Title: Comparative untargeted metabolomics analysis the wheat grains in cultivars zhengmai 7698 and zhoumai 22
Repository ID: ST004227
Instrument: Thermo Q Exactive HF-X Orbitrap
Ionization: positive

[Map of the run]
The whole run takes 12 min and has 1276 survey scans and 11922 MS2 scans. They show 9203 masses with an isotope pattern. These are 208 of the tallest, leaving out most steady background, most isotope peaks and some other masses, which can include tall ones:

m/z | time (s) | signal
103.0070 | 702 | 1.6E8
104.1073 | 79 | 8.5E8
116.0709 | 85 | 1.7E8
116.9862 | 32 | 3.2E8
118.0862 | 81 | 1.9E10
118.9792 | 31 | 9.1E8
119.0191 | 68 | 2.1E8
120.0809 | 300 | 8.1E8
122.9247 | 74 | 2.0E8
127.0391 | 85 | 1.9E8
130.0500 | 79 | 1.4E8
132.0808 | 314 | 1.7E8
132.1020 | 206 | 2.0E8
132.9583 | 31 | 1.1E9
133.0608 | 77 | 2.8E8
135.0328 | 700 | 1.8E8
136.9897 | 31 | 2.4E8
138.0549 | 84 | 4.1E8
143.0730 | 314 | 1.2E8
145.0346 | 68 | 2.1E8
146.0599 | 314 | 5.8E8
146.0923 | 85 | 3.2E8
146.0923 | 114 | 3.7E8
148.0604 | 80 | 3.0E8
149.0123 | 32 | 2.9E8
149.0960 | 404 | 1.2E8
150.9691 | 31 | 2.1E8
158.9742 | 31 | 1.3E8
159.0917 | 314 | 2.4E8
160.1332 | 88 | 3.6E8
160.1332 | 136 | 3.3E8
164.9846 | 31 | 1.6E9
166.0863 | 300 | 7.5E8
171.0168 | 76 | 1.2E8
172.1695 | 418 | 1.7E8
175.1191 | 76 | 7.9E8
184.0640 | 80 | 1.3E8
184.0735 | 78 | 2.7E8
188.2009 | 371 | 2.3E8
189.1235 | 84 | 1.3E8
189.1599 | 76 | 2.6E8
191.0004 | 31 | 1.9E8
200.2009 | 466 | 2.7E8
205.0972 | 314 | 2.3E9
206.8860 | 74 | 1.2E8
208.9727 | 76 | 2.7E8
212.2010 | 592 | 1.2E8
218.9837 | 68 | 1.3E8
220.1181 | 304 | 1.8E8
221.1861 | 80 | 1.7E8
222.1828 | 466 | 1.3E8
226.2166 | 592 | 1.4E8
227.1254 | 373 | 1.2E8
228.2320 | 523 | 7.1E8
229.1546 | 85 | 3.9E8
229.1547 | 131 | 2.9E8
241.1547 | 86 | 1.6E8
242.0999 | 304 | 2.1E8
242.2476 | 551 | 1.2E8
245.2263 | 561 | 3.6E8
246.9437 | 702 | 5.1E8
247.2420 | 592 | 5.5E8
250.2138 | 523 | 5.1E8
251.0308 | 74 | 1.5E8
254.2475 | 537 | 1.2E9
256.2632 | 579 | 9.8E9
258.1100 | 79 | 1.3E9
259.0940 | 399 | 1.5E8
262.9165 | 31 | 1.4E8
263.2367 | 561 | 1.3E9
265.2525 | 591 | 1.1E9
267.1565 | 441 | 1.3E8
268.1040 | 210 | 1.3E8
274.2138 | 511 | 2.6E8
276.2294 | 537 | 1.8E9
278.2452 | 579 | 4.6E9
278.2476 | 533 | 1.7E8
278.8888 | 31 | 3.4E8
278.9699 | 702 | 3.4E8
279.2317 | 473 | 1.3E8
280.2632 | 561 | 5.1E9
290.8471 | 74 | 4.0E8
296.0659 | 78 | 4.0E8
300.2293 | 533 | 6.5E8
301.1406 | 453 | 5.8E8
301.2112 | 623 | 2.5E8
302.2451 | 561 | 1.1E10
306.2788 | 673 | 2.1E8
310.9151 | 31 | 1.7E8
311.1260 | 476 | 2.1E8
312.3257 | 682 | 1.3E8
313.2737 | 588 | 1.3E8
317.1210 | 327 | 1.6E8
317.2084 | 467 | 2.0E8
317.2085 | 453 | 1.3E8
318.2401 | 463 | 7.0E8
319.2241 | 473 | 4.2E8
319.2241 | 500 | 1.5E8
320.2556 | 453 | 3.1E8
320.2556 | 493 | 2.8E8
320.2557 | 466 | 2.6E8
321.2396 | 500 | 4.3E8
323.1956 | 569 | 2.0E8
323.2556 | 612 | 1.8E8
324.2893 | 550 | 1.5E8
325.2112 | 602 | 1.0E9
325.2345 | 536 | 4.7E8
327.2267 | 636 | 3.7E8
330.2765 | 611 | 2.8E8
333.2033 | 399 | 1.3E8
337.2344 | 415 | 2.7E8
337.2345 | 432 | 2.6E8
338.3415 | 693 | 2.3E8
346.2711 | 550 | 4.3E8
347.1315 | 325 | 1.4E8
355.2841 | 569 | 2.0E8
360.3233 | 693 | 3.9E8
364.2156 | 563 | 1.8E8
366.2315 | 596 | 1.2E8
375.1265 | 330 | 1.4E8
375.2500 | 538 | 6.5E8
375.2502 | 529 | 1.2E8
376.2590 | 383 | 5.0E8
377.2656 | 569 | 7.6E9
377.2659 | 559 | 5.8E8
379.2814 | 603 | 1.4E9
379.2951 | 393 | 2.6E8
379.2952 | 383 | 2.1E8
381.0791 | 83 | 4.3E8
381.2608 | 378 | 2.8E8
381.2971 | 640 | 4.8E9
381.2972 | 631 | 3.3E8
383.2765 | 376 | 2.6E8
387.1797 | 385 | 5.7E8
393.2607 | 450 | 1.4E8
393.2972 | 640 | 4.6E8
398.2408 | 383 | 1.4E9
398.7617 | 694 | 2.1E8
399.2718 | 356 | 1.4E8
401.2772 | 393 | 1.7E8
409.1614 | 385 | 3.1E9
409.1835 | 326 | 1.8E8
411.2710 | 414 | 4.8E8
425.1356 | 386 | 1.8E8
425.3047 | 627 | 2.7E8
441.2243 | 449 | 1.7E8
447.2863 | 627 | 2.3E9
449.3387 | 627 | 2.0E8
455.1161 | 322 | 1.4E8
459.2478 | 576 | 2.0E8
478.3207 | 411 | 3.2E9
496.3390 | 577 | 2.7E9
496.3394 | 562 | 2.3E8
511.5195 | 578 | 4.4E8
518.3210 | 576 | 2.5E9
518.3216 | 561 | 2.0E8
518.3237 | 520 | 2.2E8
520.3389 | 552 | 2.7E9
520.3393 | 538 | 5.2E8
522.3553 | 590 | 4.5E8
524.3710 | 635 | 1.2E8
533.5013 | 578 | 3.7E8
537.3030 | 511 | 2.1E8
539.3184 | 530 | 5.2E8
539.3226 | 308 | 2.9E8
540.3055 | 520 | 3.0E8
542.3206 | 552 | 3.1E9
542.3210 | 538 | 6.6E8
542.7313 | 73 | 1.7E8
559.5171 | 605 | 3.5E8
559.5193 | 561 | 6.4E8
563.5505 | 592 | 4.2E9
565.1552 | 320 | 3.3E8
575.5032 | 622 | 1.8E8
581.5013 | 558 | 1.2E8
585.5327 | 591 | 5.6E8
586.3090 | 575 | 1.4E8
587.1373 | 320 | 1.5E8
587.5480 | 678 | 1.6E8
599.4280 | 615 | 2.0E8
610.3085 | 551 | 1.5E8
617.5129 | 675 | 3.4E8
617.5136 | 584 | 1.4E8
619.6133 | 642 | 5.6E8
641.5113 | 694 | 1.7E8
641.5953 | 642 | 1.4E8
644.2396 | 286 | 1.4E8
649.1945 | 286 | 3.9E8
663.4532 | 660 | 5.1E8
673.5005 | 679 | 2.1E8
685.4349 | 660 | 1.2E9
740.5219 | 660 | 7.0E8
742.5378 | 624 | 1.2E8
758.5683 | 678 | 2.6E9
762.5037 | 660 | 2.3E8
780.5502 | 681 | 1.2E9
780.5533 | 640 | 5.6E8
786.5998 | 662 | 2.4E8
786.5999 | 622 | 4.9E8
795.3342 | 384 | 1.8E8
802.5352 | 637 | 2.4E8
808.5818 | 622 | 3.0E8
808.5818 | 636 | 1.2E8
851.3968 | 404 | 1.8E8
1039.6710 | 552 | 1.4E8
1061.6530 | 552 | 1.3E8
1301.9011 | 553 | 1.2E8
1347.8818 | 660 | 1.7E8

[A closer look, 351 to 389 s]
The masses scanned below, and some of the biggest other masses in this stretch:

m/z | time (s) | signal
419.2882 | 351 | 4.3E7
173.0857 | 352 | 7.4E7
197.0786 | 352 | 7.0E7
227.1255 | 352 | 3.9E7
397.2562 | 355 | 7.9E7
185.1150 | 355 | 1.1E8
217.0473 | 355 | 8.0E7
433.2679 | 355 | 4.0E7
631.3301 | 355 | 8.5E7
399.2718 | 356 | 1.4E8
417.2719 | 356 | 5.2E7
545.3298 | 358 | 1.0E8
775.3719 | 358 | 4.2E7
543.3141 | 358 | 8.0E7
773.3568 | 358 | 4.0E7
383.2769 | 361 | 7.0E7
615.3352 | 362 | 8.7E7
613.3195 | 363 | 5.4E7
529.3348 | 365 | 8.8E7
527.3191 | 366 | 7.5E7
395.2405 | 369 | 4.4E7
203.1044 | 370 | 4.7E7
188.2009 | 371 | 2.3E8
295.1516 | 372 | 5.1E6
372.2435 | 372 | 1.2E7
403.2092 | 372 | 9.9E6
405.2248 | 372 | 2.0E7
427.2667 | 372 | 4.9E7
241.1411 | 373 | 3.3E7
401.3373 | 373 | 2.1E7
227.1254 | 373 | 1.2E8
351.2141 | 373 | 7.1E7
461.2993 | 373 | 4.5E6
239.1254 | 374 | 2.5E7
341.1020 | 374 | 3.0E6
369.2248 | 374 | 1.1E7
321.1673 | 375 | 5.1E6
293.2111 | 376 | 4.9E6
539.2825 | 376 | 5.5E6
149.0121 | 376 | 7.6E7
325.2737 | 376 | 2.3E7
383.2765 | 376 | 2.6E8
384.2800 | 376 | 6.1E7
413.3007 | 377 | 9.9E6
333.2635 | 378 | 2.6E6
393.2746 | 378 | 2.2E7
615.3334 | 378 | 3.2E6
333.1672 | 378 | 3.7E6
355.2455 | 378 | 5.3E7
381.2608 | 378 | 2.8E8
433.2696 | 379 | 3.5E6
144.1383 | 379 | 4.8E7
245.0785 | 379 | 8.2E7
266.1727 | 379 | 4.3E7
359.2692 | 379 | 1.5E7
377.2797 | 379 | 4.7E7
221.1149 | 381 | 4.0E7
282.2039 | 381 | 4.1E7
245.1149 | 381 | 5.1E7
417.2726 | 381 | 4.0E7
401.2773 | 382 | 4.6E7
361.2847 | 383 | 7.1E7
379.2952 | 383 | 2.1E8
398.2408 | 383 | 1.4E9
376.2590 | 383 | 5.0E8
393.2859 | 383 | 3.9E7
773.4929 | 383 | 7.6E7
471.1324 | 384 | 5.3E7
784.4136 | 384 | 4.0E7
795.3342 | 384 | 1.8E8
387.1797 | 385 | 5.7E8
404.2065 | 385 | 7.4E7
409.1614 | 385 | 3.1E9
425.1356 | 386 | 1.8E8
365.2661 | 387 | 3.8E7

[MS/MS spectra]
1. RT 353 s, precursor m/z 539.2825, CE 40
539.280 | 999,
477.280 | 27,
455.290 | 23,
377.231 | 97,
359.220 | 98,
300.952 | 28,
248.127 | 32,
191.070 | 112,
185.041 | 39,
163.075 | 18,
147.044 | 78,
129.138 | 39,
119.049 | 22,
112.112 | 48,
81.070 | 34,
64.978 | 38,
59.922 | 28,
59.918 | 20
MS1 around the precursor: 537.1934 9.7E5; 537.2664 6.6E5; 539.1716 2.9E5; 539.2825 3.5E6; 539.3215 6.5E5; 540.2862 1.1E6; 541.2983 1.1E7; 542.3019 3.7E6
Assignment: Neutral losses: C6H10O5 to 377.231, C6H12O6 to 359.220. Small ions: 112.112 C7H14N+, 81.070 C6H9+.

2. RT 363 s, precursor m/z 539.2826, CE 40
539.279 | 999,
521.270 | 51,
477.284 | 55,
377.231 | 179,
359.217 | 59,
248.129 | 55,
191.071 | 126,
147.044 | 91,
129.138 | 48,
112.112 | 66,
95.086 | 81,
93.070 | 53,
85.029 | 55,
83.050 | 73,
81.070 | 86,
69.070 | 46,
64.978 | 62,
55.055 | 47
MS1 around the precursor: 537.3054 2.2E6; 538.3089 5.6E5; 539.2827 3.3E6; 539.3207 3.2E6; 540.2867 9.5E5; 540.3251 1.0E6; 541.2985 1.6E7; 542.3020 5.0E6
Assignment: Neutral losses: C6H10O5 to 377.231. Small ions: 112.112 C7H14N+, 95.086 C7H11+, 93.070 C7H9+, 85.029 C4H5O2+, 83.050 C5H7O+, 81.070 C6H9+, 69.070 C5H9+, 55.055 C4H7+.

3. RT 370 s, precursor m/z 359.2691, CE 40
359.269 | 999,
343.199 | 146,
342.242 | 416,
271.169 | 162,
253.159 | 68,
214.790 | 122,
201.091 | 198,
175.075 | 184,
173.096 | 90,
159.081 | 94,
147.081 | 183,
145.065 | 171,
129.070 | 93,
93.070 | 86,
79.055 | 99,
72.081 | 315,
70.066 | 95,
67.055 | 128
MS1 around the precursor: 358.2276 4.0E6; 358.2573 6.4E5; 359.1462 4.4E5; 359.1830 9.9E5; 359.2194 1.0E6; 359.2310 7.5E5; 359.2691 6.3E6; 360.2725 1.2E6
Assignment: Composition C22H35N2O2+; not identified further. This ion alone may not settle the call. (p = 0.95).
Assigned peaks: 67.055 C5H7+ | 70.066 C4H8N+ | 72.081 C4H10N+ | 79.055 C6H7+ | 93.070 C7H9+ | 129.070 C10H9+ | 145.065 C10H9O+ | 147.081 C10H11O+ | 159.081 C11H11O+ | 173.096 C12H13O+ | 175.075 C11H11O2+ | 201.091 C13H13O2+ | 271.169 C18H23O2+ (C4H12N2 lost) | 342.242 C22H32NO2+ (NH3 lost) | 359.269 C22H35N2O2+ precursor

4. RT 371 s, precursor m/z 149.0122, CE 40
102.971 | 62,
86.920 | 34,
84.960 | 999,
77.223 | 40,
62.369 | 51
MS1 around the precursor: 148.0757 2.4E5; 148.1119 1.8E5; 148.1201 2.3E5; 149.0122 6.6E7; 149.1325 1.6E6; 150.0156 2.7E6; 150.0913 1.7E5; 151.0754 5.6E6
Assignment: Likely calcium adduct ion: CaC3H9O4+. This scan alone may not settle the call. (p = 0.94)

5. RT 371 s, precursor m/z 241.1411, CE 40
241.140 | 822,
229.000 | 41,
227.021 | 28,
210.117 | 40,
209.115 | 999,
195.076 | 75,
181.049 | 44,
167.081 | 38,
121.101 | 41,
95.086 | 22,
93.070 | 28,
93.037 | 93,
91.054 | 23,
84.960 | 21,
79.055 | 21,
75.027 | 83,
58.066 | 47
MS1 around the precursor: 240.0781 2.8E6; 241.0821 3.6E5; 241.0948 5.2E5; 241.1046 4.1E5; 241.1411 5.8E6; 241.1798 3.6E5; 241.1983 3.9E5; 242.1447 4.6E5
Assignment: Neutral losses: CH4O to 209.115.

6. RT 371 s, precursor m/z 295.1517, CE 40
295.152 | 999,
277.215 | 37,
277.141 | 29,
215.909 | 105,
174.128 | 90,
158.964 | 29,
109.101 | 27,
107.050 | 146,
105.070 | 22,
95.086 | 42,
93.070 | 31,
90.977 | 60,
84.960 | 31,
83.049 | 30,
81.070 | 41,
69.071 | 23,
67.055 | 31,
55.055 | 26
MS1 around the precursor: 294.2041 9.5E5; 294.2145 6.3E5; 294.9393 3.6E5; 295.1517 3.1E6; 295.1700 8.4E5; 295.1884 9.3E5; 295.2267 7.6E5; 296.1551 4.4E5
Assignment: C14H24NaO5+; most likely C14H24O5 as [M+Na]+. No structure assigned. (p = 0.89) The spectrum may be mixed.
Assigned peaks: 55.055 C4H7+ | 67.055 C5H7+ | 69.071 C5H9+ | 81.070 C6H9+ | 83.049 C5H7O+ | 93.070 C7H9+ | 95.086 C7H11+ | 105.070 C8H9+ | 107.050 C7H7O+ | 109.101 C8H13+ | 277.141 C14H22NaO4+ (H2O lost) | 295.152 C14H24NaO5+ precursor

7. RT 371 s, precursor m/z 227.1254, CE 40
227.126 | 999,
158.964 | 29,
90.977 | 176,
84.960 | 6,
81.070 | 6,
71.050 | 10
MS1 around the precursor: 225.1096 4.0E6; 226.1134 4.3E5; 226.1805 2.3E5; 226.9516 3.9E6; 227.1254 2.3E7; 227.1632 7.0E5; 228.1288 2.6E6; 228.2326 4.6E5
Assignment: Ion formula probably C10H20NaO4+. This scan alone may not settle the call.

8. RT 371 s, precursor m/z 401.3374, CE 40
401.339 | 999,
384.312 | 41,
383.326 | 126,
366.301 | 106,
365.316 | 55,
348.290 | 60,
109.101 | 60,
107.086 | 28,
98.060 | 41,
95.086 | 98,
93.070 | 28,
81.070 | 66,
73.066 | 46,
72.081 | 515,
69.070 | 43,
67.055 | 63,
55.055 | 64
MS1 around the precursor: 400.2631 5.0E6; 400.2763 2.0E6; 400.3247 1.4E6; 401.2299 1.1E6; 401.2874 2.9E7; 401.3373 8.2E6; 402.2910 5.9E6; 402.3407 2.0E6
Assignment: C22H45N2O4+; most likely C22H44N2O4 as [M+H]+. No structure assigned. (p = 0.95).
Assigned peaks: 55.055 C4H7+ | 67.055 C5H7+ | 69.070 C5H9+ | 72.081 C4H10N+ | 73.066 C4H9O+ | 81.070 C6H9+ | 93.070 C7H9+ | 95.086 C7H11+ | 98.060 C5H8NO+ | 107.086 C8H11+ | 109.101 C8H13+ | 348.290 C22H38NO2+ (2 H2O + NH3 lost) | 365.316 C22H41N2O2+ (2 H2O lost) | 366.301 C22H40NO3+ (H2O + NH3 lost) | 384.312 C22H42NO4+ (NH3 lost) | 401.339 C22H45N2O4+ precursor

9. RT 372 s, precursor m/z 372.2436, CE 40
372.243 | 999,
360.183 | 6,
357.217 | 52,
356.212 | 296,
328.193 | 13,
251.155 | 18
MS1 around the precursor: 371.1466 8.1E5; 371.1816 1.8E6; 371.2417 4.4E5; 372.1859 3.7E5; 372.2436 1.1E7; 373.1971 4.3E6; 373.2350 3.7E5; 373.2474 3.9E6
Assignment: Composition C25H30N3+; not identified further. (p = 1.00). Likely class: Benzene and substituted derivatives.
Assigned peaks: 251.155 C17H19N2+ | 356.212 C24H26N3+ (CH4 lost) | 372.243 C25H30N3+ precursor

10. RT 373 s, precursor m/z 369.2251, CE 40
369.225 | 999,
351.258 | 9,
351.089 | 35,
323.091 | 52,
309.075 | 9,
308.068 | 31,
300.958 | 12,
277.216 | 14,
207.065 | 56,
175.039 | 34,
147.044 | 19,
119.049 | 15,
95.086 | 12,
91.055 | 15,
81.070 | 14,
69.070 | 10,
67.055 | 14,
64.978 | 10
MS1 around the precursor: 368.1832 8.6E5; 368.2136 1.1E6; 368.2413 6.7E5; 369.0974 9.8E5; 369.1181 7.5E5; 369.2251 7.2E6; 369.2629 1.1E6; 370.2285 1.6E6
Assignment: Ion formula probably C18H34NaO6+. This ion alone may not settle the call.

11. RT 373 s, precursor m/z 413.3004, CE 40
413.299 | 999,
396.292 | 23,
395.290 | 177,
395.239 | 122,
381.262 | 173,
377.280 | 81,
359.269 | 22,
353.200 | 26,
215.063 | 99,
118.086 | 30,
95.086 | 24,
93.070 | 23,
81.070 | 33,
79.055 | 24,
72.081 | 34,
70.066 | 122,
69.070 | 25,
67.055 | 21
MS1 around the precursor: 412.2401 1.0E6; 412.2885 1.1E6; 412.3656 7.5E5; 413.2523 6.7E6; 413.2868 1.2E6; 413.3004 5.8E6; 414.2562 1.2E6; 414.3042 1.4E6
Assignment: C22H41N2O5+; most likely C22H40N2O5 as [M+H]+. No structure assigned. This scan alone may not settle the call. (p = 0.71) The spectrum may be mixed.
Assigned peaks: 67.055 C5H7+ | 69.070 C5H9+ | 70.066 C4H8N+ | 72.081 C4H10N+ | 79.055 C6H7+ | 81.070 C6H9+ | 93.070 C7H9+ | 95.086 C7H11+ | 118.086 C5H12NO2+ | 359.269 C22H35N2O2+ (3 H2O lost) | 377.280 C22H37N2O3+ (2 H2O lost) | 395.290 C22H39N2O4+ (H2O lost) | 413.299 C22H41N2O5+ precursor

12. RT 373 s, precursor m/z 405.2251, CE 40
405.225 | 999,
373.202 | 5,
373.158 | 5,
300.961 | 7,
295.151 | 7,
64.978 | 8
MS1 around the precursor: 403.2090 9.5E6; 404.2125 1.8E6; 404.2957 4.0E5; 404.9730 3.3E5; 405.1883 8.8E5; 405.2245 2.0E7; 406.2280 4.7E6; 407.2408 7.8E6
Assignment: Ion formula probably C21H34NaO6+. This scan alone may not settle the call.

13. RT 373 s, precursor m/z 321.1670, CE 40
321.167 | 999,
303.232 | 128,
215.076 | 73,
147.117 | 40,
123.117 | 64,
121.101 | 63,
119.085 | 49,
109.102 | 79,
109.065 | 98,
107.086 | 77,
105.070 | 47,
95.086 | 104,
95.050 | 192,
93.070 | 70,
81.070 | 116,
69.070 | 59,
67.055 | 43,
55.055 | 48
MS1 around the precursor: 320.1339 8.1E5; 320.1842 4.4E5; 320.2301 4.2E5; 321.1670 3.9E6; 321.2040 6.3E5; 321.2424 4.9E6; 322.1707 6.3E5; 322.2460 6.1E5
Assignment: C16H26NaO5+; most likely C16H26O5 as [M+Na]+. No structure assigned. (p = 0.94).
Assigned peaks: 55.055 C4H7+ | 67.055 C5H7+ | 69.070 C5H9+ | 81.070 C6H9+ | 93.070 C7H9+ | 95.050 C6H7O+ | 95.086 C7H11+ | 105.070 C8H9+ | 107.086 C8H11+ | 109.065 C7H9O+ | 109.102 C8H13+ | 119.085 C9H11+ | 121.101 C9H13+ | 123.117 C9H15+ | 147.117 C11H15+ | 321.167 C16H26NaO5+ precursor

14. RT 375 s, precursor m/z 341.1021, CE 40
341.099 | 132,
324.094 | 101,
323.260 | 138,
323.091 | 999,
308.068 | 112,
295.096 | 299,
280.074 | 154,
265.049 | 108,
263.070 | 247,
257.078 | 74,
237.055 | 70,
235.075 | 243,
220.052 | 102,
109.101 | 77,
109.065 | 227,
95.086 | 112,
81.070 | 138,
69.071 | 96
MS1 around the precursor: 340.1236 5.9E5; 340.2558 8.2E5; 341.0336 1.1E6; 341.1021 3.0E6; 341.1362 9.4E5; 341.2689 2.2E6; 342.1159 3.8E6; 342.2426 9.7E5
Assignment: C19H17O6+; most likely C19H16O6 as [M+H]+. No structure assigned. (p = 0.96).
Assigned peaks: 69.071 C5H9+ | 81.070 C6H9+ | 95.086 C7H11+ | 109.065 C7H9O+ | 220.052 C15H8O2+• | 235.075 C16H11O2+ | 237.055 C15H9O3+ | 263.070 C17H11O3+ (C2H6O3 lost) | 265.049 C16H9O4+ (C3H8O2 lost) | 280.074 C17H12O4+• | 295.096 C18H15O4+ (CH2O2 lost) | 308.068 C18H12O5+• | 323.091 C19H15O5+ (H2O lost) | 341.099 C19H17O6+ precursor

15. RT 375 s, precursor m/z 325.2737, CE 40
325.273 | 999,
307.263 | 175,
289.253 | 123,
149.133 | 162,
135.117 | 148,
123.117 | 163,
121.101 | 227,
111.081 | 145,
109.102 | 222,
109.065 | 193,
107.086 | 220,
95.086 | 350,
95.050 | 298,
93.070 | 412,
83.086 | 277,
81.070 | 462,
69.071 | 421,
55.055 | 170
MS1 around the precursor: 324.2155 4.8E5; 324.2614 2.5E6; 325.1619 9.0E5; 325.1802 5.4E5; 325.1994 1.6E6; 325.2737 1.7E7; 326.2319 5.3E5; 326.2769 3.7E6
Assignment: Level 3: related to FA 20:3;O2, with +H2 -O (-13.9793 Da). Ion C20H37O3+, neutral C20H36O3. Suggests a carbonyl reduced to CH2. The link is tentative.
Assigned peaks: 55.055 C4H7+ | 69.071 C5H9+ | 81.070 C6H9+ | 83.086 C6H11+ | 93.070 C7H9+ | 95.050 C6H7O+ | 95.086 C7H11+ | 107.086 C8H11+ | 109.065 C7H9O+ | 109.102 C8H13+ | 111.081 C7H11O+ | 121.101 C9H13+ | 123.117 C9H15+ | 135.117 C10H15+ | 149.133 C11H17+ | 289.253 C20H33O+ (2 H2O lost) | 325.273 C20H37O3+ precursor

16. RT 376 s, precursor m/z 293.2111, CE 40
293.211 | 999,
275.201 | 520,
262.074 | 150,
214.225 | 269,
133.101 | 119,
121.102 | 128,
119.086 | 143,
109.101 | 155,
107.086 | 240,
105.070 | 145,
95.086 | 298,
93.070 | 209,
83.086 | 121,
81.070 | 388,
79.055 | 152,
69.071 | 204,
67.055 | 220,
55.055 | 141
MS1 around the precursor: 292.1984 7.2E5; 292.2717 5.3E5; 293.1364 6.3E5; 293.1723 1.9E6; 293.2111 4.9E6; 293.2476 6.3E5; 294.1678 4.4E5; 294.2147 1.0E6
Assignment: Composition C18H29O3+; not identified further. (p = 1.00). Likely class: Fatty Acyls.
Assigned peaks: 55.055 C4H7+ | 67.055 C5H7+ | 69.071 C5H9+ | 79.055 C6H7+ | 81.070 C6H9+ | 83.086 C6H11+ | 93.070 C7H9+ | 95.086 C7H11+ | 105.070 C8H9+ | 107.086 C8H11+ | 109.101 C8H13+ | 119.086 C9H11+ | 121.102 C9H13+ | 133.101 C10H13+ | 275.201 C18H27O2+ (H2O lost) | 293.211 C18H29O3+ precursor

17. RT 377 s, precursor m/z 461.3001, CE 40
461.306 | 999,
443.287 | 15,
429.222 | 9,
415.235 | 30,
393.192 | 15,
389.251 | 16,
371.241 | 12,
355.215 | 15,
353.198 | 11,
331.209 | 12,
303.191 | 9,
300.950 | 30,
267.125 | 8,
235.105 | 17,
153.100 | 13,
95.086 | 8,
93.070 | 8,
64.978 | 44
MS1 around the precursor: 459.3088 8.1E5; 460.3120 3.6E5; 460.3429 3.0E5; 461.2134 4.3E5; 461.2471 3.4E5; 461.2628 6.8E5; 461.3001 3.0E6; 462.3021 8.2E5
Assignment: Small ions: 95.086 C7H11+, 93.070 C7H9+.

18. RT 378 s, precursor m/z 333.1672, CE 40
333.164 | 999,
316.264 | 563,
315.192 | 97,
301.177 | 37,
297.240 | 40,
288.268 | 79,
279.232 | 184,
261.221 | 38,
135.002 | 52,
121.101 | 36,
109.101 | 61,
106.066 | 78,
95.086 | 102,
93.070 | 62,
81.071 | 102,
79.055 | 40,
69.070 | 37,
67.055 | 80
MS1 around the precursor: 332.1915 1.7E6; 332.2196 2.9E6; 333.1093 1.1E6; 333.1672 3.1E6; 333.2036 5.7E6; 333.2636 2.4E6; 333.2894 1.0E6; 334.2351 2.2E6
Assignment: C17H26NaO5+; most likely C17H26O5 as [M+Na]+. No structure assigned. The spectrum may be mixed.

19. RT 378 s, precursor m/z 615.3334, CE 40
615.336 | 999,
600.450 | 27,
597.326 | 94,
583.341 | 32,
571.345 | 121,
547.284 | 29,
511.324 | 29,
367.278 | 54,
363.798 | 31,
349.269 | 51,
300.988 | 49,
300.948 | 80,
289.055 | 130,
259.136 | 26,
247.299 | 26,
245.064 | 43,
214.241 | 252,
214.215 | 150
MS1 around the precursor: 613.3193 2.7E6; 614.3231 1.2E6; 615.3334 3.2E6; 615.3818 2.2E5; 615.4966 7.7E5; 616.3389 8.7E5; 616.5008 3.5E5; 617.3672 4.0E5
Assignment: Composition C29H52NaO12+; not identified further. This scan alone may not settle the call.

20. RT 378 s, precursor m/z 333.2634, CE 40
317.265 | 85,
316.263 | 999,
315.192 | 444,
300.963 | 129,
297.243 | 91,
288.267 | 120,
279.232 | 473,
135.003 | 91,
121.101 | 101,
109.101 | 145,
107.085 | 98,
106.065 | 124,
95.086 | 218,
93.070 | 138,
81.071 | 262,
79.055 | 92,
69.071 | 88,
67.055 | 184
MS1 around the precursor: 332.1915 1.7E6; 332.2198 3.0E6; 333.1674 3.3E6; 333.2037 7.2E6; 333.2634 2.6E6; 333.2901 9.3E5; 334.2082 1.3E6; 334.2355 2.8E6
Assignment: C18H37O5+; most likely C18H36O5 as [M+H]+. No structure assigned. The spectrum may be mixed.

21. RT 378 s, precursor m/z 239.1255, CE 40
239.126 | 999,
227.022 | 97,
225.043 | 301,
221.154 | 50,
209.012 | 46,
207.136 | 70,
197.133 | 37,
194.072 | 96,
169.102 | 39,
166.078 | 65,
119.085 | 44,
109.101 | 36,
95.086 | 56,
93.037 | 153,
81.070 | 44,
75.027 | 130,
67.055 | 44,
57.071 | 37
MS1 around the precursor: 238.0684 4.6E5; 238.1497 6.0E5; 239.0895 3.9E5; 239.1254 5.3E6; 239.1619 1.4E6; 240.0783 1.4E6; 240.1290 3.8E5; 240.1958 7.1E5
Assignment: C11H20NaO4+; most likely C11H20O4 as [M+Na]+. No structure assigned.

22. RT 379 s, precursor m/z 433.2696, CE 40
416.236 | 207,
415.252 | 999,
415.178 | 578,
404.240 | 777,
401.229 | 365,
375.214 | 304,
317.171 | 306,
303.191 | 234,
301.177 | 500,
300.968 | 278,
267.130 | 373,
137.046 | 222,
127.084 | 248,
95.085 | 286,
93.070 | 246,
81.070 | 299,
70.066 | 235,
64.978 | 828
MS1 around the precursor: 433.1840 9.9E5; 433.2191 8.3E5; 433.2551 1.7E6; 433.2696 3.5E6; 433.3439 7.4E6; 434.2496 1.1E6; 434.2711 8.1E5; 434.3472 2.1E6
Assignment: Small ions: 95.085 C7H11+, 93.070 C7H9+, 81.070 C6H9+, 70.066 C4H8N+. Possible markers: 70.066 (proline immonium). The spectrum may be mixed.

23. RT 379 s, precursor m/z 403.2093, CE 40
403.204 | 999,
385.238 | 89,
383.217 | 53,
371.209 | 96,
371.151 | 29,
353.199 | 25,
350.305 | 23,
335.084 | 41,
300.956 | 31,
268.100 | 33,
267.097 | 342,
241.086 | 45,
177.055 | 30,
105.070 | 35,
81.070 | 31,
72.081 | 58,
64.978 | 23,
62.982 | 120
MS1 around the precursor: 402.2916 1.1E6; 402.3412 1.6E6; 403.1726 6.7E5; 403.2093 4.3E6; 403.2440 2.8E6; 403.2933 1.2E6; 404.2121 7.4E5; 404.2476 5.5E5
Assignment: Small ions: 105.070 C8H9+, 81.070 C6H9+, 72.081 C4H10N+. The spectrum may be mixed.

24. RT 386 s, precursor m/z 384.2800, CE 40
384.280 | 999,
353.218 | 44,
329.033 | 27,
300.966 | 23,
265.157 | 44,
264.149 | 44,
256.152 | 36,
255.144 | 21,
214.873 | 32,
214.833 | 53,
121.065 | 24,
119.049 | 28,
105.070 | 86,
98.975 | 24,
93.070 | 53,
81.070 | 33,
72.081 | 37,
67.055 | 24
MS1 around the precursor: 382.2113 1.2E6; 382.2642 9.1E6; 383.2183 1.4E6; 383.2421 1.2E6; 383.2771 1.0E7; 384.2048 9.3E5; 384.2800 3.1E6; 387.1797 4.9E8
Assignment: Small ions: 105.070 C8H9+, 93.070 C7H9+, 81.070 C6H9+, 72.081 C4H10N+, 67.055 C5H7+.

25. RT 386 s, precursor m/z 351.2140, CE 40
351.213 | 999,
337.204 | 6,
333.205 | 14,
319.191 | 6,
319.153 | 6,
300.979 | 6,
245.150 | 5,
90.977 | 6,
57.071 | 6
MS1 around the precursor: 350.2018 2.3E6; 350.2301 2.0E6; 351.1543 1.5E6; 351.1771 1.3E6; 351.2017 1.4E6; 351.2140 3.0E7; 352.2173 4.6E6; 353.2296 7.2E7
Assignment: Ion formula probably C18H32NaO5+. This scan alone may not settle the call.

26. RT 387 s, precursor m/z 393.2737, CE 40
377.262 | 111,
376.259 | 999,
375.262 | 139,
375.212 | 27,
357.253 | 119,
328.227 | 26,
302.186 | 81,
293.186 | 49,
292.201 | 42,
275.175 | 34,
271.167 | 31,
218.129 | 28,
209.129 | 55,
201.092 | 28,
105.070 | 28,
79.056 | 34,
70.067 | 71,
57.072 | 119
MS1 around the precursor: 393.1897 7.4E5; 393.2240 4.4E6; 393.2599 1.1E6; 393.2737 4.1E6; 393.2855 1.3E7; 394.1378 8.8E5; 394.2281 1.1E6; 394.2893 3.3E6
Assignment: Composition C22H37N2O4+; not identified further. This scan alone may not settle the call. Much of the strong signal is not assigned to this ion. The spectrum may be mixed.

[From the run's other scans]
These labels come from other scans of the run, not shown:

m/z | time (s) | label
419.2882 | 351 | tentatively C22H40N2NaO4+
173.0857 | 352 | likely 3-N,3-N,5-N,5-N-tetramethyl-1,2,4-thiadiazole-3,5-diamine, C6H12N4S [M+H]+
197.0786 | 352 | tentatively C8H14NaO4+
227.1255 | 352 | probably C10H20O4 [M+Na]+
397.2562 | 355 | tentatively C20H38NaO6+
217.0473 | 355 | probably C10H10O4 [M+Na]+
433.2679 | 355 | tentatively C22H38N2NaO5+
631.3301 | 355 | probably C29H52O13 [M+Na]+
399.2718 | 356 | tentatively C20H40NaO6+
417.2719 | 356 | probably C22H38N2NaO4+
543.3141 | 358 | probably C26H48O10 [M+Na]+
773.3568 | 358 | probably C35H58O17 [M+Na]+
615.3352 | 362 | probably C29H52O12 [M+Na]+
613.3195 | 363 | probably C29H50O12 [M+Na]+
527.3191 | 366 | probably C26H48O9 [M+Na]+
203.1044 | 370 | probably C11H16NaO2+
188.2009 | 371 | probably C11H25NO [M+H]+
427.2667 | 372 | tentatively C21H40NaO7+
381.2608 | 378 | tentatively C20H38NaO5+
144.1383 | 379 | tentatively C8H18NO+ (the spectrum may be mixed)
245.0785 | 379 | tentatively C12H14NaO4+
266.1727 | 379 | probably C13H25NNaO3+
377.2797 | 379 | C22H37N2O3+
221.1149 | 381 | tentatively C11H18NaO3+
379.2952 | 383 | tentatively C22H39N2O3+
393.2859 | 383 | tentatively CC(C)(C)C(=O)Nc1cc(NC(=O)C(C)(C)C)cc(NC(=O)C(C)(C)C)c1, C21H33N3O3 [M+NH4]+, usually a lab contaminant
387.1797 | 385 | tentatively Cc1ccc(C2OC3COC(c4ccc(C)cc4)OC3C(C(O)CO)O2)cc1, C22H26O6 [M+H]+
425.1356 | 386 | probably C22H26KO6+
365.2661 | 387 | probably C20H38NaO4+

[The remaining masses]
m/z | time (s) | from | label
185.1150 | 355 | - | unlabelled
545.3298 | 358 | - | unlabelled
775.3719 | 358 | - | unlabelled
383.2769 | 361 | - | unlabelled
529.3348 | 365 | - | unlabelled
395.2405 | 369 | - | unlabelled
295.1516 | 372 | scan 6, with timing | C14H24NaO5+, probably an in-source fragment of the molecule that gives 405.2248 (tentatively C21H34NaO6+)
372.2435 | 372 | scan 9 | C25H30N3+
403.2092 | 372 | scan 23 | unlabelled
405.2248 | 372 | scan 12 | tentatively C21H34NaO6+
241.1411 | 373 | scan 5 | unlabelled
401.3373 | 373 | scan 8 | probably C22H44N2O4 [M+H]+
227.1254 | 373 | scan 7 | tentatively C10H20NaO4+
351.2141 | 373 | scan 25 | tentatively C18H32NaO5+
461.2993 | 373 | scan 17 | unlabelled
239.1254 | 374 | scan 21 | probably C11H20O4 [M+Na]+
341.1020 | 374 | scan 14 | probably C19H16O6 [M+H]+
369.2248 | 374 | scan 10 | tentatively C18H34NaO6+
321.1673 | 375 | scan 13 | probably C16H26O5 [M+Na]+
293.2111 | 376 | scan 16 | C18H29O3+
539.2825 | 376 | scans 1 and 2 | unlabelled
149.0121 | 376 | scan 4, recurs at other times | probably a calcium adduct ion (perhaps background, or a peak's tail)
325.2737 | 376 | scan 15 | C20H37O3+
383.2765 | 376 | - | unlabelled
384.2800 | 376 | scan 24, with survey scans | probably an isotope peak of 383.2765
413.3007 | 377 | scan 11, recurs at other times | probably C22H40N2O5 [M+H]+ (the spectrum may be mixed) (perhaps background, or a peak's tail)
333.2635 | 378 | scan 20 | probably C18H36O5 [M+H]+ (the spectrum may be mixed)
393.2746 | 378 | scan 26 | probably C22H37N2O4+ (the spectrum may be mixed)
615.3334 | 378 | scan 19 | probably C29H52NaO12+
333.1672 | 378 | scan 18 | probably C17H26O5 [M+Na]+ (the spectrum may be mixed)
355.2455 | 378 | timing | probably [M+Na]+ of the molecule that gives 333.2635 (C18H36O5)
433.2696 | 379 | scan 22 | unlabelled
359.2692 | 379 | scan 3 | probably C22H35N2O2+
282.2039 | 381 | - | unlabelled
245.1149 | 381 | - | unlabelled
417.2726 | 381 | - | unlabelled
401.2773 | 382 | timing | probably [M+Na]+ of the molecule that gives 379.2952 (tentatively C22H38N2O3)
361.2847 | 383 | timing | probably [M+H-H2O]+ of the molecule that gives 379.2952 (tentatively C22H38N2O3)
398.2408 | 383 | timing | probably [M+Na]+ of the molecule that gives 393.2859 (C21H33N3O3), usually a lab contaminant
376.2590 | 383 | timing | probably [M+H]+ of the molecule that gives 393.2859 (C21H33N3O3), usually a lab contaminant
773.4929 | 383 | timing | probably [2M+Na]+ of the molecule that gives 393.2859 (C21H33N3O3), usually a lab contaminant
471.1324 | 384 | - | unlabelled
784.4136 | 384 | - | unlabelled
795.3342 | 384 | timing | probably [2M+Na]+ of the molecule that gives 387.1797 (C22H26O6)
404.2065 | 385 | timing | probably [M+NH4]+ of the molecule that gives 387.1797 (C22H26O6)
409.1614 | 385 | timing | probably [M+Na]+ of the molecule that gives 387.1797 (C22H26O6)

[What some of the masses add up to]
- At 378 s, 2 masses probably come from one molecule, C18H36O5: 333.2635 [M+H]+ and 355.2455 [M+Na]+.
- At 383 s, 3 masses probably come from one molecule, C22H38N2O3: 379.2952 [M+H]+, 401.2773 [M+Na]+ and 361.2847 [M+H-H2O]+.
- At 383 s, 4 masses probably come from one molecule, tentatively CC(C)(C)C(=O)Nc1cc(NC(=O)C(C)(C)C)cc(NC(=O)C(C)(C)C)c1 (C21H33N3O3), usually a lab contaminant: 393.2859 [M+NH4]+, 376.2590 [M+H]+, 398.2408 [M+Na]+ and 773.4929 [2M+Na]+.
- At 385 s, 4 masses probably come from one molecule, tentatively Cc1ccc(C2OC3COC(c4ccc(C)cc4)OC3C(C(O)CO)O2)cc1 (C22H26O6): 387.1797 [M+H]+, 409.1614 [M+Na]+, 404.2065 [M+NH4]+ and 795.3342 [2M+Na]+.